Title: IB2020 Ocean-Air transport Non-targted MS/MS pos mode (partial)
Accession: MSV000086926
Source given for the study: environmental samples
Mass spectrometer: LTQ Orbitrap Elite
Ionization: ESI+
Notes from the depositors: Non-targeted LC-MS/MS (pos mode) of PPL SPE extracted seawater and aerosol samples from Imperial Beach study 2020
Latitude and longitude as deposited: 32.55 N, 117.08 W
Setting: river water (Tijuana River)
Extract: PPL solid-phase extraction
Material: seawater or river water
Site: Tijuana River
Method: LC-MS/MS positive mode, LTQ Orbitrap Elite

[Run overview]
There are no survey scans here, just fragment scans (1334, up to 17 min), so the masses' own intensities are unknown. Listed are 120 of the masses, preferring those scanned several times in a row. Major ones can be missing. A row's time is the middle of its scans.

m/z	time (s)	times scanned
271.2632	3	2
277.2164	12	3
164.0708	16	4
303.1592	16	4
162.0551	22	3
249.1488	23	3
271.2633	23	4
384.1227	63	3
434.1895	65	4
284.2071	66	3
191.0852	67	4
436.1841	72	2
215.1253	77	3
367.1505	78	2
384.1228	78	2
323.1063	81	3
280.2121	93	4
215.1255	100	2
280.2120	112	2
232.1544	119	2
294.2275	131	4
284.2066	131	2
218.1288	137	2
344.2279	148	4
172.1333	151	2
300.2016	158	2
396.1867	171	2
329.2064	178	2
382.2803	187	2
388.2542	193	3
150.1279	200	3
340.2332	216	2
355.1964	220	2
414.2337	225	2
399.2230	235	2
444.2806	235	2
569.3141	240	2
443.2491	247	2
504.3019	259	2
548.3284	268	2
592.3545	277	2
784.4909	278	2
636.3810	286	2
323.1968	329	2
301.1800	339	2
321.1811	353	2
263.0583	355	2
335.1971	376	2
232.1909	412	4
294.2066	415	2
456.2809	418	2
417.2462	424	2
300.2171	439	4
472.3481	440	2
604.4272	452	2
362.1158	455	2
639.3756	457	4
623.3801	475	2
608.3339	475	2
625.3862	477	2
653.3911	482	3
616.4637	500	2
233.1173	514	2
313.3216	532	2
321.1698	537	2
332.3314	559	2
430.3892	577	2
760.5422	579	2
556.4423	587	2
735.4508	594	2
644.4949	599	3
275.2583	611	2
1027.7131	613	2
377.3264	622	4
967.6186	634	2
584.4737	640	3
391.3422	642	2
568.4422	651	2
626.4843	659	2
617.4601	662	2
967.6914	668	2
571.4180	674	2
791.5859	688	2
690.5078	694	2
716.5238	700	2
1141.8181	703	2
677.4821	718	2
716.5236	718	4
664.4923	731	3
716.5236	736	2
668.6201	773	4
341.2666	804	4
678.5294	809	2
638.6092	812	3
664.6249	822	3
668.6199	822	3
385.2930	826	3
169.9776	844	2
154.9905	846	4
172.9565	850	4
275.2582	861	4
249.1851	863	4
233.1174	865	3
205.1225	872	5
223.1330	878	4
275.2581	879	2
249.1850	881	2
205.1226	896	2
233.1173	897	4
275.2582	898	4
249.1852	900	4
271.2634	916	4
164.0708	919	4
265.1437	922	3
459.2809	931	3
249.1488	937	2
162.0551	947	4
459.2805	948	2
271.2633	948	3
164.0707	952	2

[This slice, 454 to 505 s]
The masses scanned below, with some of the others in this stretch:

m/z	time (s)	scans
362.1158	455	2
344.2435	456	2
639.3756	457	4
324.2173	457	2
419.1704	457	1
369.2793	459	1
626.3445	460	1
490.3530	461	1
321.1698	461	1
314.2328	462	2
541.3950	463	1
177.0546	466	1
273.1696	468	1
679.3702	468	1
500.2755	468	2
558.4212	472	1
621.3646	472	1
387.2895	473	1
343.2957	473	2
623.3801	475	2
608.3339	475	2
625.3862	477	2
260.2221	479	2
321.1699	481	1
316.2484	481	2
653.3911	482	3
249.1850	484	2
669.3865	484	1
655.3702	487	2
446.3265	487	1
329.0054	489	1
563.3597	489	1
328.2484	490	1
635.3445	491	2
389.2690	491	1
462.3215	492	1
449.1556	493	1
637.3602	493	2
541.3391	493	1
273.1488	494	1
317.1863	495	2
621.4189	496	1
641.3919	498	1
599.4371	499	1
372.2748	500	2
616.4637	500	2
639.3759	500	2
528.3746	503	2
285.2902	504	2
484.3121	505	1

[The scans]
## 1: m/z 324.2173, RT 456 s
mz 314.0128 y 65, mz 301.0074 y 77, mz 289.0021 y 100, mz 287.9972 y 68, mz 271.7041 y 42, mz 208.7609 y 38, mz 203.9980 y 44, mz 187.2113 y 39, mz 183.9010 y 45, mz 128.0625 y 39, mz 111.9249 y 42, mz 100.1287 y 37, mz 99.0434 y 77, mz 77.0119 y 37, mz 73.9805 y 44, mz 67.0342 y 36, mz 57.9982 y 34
Ion formula probably C18H30NO4+.

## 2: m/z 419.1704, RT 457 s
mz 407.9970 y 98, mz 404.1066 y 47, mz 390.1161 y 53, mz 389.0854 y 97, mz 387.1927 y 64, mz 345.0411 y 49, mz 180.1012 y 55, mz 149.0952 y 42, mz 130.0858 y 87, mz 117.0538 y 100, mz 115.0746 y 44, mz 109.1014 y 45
Ion formula probably C22H27O8+. This scan alone may not settle the call.

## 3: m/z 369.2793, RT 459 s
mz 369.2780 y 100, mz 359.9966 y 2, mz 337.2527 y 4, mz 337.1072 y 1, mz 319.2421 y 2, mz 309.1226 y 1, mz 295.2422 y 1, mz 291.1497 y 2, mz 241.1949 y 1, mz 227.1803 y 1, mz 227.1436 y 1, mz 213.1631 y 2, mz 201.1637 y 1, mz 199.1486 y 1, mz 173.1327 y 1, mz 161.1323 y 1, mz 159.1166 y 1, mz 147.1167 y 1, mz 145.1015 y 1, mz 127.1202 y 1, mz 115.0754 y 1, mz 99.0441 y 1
C25H37O2+; most likely C25H40O4 as [M+H-2H2O]+. No structure assigned.

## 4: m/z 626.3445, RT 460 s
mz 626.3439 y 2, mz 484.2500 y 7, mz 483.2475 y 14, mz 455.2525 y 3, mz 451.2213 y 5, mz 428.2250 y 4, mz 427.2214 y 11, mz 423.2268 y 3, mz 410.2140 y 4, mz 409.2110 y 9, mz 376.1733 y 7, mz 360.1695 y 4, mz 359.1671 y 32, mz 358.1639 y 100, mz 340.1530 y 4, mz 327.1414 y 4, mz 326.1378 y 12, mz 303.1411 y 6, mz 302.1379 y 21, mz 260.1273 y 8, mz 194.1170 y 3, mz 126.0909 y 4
Ranked ion formulas (unconfirmed): C34H48N3O8+ 0.27.

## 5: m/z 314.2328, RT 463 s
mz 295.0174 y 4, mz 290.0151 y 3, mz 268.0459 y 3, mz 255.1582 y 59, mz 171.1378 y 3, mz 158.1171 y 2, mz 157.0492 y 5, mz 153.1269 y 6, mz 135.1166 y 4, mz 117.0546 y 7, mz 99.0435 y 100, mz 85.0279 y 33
Losses from the precursor: C3H9N to 255.1582. Ranked ion formulas (unconfirmed): C17H32NO4+ 0.88. If C17H32NO4+: fragments: 255.1582 C14H23O4+, 157.0492 C7H9O4+, 153.1269 C10H17O+, 117.0546 C5H9O3+, 99.0435 C5H7O2+, 85.0279 C4H5O2+. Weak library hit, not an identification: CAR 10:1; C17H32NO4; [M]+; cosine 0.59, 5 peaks.

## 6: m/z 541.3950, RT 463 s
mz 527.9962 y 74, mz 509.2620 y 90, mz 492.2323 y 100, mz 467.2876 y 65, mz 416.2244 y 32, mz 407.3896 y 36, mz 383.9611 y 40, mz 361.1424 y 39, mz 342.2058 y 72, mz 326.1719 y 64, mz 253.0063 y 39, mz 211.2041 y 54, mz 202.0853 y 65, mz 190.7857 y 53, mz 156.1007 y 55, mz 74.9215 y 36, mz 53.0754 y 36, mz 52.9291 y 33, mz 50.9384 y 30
Ion formula probably C27H57O10+. This scan alone may not settle the call.

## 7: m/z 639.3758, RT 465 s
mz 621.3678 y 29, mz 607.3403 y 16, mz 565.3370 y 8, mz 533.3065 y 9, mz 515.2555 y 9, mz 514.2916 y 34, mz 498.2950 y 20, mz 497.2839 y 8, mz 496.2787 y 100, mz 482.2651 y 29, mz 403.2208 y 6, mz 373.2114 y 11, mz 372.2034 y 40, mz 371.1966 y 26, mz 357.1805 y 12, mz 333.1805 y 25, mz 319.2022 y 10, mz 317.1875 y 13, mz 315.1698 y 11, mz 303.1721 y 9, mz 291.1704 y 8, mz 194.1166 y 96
C35H51N4O7+; most likely C35H50N4O7 as [M+H]+. No structure assigned. This scan alone may not settle the call.
Annotated peaks: 565.3370: C32H45N4O5+ (C3H6O2 lost) | 514.2916: C33H40NO4+ | 498.2950: C28H40N3O5+ | 496.2787: C28H38N3O5+ | 482.2651: C29H38O6+• | 403.2208: C22H31N2O5+ | 373.2114: C21H29N2O4+ | 372.2034: C21H28N2O4+• | 371.1966: C24H25N3O+• | 333.1805: C18H25N2O4+ | 317.1875: C21H23N3+• | 315.1698: C18H23N2O3+ | 194.1166: C11H16NO2+

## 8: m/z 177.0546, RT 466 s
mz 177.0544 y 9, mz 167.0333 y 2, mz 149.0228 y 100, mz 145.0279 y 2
[M+H-H2O]+ of C10H10O4; best candidate, uncertain: Monoethyl phthalate, CCOC(=O)c1ccccc1C(=O)O.
Annotated peaks: 177.0544: precursor | 149.0228: C8H5O3+ (C2H4 lost)
Possible structures for C10H10O4 [M+H-H2O]+ (probability): Monoethyl phthalate, CCOC(=O)c1ccccc1C(=O)O 64% | none of these 36%

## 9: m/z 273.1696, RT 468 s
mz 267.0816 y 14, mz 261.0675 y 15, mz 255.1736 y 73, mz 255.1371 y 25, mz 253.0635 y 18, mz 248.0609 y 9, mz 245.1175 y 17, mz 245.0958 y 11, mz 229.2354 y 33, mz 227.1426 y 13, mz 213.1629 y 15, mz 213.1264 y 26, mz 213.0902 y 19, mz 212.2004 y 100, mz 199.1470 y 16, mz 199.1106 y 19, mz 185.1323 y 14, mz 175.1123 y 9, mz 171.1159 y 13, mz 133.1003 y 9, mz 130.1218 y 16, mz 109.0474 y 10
Ion formula probably C14H25O5+. Another ion of the same compound would help confirm this.

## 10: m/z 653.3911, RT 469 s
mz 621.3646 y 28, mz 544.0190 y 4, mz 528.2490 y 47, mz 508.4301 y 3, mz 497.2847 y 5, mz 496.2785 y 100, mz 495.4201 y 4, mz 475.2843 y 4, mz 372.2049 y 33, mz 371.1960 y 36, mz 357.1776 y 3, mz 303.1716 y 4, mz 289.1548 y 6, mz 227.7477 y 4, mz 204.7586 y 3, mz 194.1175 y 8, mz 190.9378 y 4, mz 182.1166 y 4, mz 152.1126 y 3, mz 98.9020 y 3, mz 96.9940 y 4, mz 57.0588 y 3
Ion formula probably C36H53N4O7+.
Annotated peaks: 496.2785: C28H38N3O5+ | 372.2049: C24H26N3O+ | 371.1960: C21H27N2O4+ | 194.1175: C11H16NO2+

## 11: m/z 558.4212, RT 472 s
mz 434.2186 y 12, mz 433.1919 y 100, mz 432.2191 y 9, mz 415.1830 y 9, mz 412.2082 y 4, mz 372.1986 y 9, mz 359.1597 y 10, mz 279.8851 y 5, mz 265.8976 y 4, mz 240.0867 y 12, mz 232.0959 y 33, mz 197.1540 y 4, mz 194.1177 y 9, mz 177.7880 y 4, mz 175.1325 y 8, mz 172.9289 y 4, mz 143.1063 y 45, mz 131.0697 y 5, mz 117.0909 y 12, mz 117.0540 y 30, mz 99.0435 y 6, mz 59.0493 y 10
The ion is C27H60NO10+. This scan alone may not settle the call.

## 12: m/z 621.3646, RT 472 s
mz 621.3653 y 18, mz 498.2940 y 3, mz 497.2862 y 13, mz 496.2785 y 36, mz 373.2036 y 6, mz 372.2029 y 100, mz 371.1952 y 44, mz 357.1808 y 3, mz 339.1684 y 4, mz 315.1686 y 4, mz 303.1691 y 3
C35H49N4O6+; most likely C35H48N4O6 as [M+H]+. No structure assigned.
Annotated peaks: 621.3653: precursor | 496.2785: C28H38N3O5+ | 372.2029: C21H28N2O4+• | 371.1952: C21H27N2O4+
Possible structures for C35H48N4O6 [M+H]+ (probability): CCC1=C(C)C(Cc2[nH]c(C=C3N=C(CC4NC(=O)C(C)C4CC)C(C)=C3CCC(=O)OC)c(CCC(=O)OC)c2C)NC1=O (in silico) 18% | none of these 82%

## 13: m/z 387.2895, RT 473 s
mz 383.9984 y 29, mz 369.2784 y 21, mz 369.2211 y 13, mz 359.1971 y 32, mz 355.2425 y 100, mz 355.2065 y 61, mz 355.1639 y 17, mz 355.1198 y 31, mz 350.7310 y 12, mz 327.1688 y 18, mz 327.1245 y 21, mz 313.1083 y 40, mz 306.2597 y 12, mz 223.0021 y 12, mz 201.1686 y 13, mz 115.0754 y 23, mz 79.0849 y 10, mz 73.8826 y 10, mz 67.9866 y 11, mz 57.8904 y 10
The ion is C25H39O3+. This scan alone may not settle the call.

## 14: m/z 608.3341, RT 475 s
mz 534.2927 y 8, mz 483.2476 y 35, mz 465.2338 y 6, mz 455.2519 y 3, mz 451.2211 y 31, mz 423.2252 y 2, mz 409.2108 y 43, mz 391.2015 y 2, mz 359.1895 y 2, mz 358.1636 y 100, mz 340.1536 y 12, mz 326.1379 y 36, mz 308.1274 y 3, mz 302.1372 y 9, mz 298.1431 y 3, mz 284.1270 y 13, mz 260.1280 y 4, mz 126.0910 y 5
Ranked ion formulas (unconfirmed): C34H46N3O7+ 0.14.

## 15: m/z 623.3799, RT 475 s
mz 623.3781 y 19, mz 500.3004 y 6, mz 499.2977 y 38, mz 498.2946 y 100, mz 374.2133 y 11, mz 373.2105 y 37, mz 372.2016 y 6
Ion formula probably C35H51N4O6+.
Annotated peaks: 623.3781: precursor | 498.2946: C28H40N3O5+ | 373.2105: C21H29N2O4+

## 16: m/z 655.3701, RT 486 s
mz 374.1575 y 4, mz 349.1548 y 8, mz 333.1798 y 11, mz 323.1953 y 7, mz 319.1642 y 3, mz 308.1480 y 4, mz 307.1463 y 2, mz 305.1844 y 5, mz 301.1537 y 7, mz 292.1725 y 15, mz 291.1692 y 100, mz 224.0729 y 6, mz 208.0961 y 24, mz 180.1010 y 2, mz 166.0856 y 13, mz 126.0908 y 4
Ion formula probably C35H51N4O8+.
Annotated peaks: 333.1798: C18H25N2O4+ | 323.1953: C17H27N2O4+ | 305.1844: C17H25N2O3+ | 301.1537: C17H21N2O3+ | 291.1692: C16H23N2O3+ | 208.0961: C11H14NO3+ | 166.0856: C9H12NO2+

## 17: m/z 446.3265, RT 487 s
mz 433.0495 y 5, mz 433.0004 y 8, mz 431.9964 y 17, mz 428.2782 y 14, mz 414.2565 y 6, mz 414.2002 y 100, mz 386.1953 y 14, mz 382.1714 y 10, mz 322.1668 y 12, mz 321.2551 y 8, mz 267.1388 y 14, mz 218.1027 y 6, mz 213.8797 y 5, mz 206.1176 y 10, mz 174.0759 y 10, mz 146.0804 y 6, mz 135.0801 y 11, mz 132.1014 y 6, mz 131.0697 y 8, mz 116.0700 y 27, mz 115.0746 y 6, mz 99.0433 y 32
The ion is C27H44NO4+. This scan alone may not settle the call.

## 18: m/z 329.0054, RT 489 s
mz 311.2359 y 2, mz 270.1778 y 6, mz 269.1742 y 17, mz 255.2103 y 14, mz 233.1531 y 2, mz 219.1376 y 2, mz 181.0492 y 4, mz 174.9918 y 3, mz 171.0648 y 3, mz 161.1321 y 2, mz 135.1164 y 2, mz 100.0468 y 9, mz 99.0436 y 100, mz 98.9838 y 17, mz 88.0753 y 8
Low-mass fragments fit 99.0436 C5H7O2+, 88.0753 C4H10NO+. Ranked ion formulas (unconfirmed): C12H10O9P+ 0.22.

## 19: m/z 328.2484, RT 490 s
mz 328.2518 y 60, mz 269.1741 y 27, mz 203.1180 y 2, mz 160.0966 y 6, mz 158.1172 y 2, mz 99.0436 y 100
Losses from the precursor: C3H9N to 269.1741. Ranked ion formulas (unconfirmed): C18H34NO4+ 0.90. If C18H34NO4+: peaks explained: 269.1741 C15H25O4+, 160.0966 C7H14NO3+, 99.0436 C5H7O2+.

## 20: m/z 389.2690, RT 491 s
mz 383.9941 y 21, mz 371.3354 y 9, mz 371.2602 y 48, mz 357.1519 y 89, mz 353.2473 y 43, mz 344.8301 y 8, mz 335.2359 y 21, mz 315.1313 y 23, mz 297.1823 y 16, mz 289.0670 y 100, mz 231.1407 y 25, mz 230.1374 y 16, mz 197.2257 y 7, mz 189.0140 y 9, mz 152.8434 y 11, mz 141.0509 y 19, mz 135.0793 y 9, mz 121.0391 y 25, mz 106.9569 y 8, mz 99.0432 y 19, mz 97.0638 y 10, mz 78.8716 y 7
C24H37O4+; most likely C24H36O4 as [M+H]+. No structure assigned.

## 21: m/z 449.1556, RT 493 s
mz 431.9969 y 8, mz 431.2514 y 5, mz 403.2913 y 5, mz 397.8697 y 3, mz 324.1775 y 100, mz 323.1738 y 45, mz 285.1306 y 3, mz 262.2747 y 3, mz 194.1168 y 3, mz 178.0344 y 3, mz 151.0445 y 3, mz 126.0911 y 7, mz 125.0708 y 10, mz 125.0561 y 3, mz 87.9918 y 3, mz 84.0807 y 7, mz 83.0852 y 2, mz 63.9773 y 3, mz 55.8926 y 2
Low-mass fragments fit 126.0911 C7H12NO+, 125.0708 C6H9N2O+, 84.0807 C5H10N+.

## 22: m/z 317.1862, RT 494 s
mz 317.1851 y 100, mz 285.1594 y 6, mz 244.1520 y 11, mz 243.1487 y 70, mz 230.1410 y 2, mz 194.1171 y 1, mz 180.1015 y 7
Tentatively CCC1=C(C)C(=O)NC1=Cc1[nH]c(C)c(CCC(=O)OC)c1C or a related isomer (C18H24N2O3, [M+H]+).
Annotated peaks: 317.1851: precursor | 285.1594: C17H21N2O2+ (CH4O lost) | 243.1487: C15H19N2O+ (C3H6O2 lost) | 180.1015: C10H14NO2+
Possible structures for C18H24N2O3 [M+H]+ (probability): CCC1=C(C)C(=O)NC1=Cc1[nH]c(C)c(CCC(=O)OC)c1C 14% | CCC1=C(C)C(=O)NC1=Cc1[nH]c(C)c(C)c1CCC(=O)OC 4% | none of these 82%

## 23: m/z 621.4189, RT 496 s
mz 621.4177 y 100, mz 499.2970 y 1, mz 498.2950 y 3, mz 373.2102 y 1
Ion formula probably C30H62NaO11+. Another ion of the same compound would help confirm this.

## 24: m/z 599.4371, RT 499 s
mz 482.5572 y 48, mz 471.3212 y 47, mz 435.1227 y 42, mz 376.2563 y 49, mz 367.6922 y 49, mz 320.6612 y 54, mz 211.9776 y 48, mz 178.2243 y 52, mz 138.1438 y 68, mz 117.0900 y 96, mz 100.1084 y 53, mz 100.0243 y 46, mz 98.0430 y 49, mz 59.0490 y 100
Tentatively PPG (10), CC(O)COC(C)COC(C)COC(C)COC(C)COC(C)COC(C)COC(C)COC(C)COC(C)CO or a related isomer (C30H62O11, [M+H]+).

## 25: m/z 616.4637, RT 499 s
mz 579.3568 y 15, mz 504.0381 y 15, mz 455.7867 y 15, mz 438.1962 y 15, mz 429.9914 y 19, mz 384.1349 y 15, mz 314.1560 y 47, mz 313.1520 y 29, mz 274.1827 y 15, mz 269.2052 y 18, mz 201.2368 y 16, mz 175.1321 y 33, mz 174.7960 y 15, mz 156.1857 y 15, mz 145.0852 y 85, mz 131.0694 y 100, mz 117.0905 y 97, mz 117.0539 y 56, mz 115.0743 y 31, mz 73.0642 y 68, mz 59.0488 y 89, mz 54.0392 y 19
[M+NH4]+ of C30H62O11; best candidate, uncertain: PPG (10), CC(O)COC(C)COC(C)COC(C)COC(C)COC(C)COC(C)COC(C)COC(C)COC(C)CO. Likely class: Organooxygen compounds.
Annotated peaks: 175.1321: C9H19O3+ | 145.0852: C7H13O3+ | 131.0694: C6H11O3+ | 117.0905: C6H13O2+ | 117.0539: C5H9O3+ | 115.0743: C6H11O2+ | 73.0642: C4H9O+ | 59.0488: C3H7O+
Possible structures for C30H62O11 [M+NH4]+ (probability): PPG (10), CC(O)COC(C)COC(C)COC(C)COC(C)COC(C)COC(C)COC(C)COC(C)COC(C)CO 50% | none of these 50%

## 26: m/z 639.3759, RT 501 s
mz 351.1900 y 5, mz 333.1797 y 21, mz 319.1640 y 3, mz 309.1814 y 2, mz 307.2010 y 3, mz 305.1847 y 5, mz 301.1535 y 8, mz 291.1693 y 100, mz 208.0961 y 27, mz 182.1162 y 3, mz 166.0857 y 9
Low-mass fragments fit 166.0857 C9H12NO2+. Ranked ion formulas (unconfirmed): C35H51N4O7+ 0.29.

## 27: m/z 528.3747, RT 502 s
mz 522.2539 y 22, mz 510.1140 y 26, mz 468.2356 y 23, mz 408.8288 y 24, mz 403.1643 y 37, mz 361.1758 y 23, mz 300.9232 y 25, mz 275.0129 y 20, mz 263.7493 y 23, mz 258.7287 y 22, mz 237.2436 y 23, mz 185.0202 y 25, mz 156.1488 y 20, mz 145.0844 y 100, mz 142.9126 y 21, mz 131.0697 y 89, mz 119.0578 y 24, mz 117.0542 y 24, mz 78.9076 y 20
The ion is C25H54NO10+. This scan alone may not settle the call.

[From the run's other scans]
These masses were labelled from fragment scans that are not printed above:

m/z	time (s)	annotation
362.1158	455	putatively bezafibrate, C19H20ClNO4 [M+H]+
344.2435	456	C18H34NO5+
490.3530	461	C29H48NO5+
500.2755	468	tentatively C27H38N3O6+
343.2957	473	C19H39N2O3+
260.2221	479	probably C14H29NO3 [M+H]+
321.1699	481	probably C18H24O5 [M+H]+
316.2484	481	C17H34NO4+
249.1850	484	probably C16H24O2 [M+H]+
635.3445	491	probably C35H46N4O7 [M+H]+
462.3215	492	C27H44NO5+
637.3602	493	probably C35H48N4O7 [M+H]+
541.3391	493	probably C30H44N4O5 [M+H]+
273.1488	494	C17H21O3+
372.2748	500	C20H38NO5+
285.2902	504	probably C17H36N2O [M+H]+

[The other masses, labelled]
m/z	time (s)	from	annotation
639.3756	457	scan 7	probably C35H50N4O7 [M+H]+
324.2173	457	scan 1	tentatively C18H30NO4+
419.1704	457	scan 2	tentatively C22H27O8+
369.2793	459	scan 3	probably C25H40O4 [M+H-2H2O]+
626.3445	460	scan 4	unassigned
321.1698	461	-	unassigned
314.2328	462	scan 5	unassigned
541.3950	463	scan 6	tentatively C27H57O10+
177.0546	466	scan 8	tentatively Monoethyl phthalate, C10H10O4 [M+H-H2O]+, usually a lab contaminant
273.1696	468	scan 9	tentatively C14H25O5+
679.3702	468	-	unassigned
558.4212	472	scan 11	probably C27H60NO10+
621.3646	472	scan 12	probably C35H48N4O6 [M+H]+
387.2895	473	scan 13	probably C25H39O3+
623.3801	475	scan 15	tentatively C35H51N4O6+
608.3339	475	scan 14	unassigned
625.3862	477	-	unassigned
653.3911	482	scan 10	tentatively C36H53N4O7+
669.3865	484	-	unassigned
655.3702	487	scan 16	tentatively C35H51N4O8+
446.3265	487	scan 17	probably C27H44NO4+
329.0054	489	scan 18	unassigned
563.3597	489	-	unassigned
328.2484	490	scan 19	unassigned
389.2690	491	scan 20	probably C24H36O4 [M+H]+
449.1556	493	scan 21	unassigned
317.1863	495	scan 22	tentatively CCC1=C(C)C(=O)NC1=Cc1[nH]c(C)c(CCC(=O)OC)c1C or an isomer, C18H24N2O3 [M+H]+
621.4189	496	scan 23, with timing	probably [M+Na]+ of the molecule that gives 599.4371 (tentatively PPG (10) or an isomer), usually a lab contaminant
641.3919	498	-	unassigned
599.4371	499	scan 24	tentatively PPG (10) or an isomer, C30H62O11 [M+H]+, usually a lab contaminant
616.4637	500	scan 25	tentatively PPG (10), C30H62O11 [M+NH4]+, usually a lab contaminant
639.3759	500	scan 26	unassigned
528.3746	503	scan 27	probably C25H54NO10+
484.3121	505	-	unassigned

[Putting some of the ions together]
- At 499 s, 2 masses probably come from one molecule, tentatively PPG (10) or an isomer (C30H62O11), usually a lab contaminant: 599.4371 [M+H]+ and 621.4189 [M+Na]+.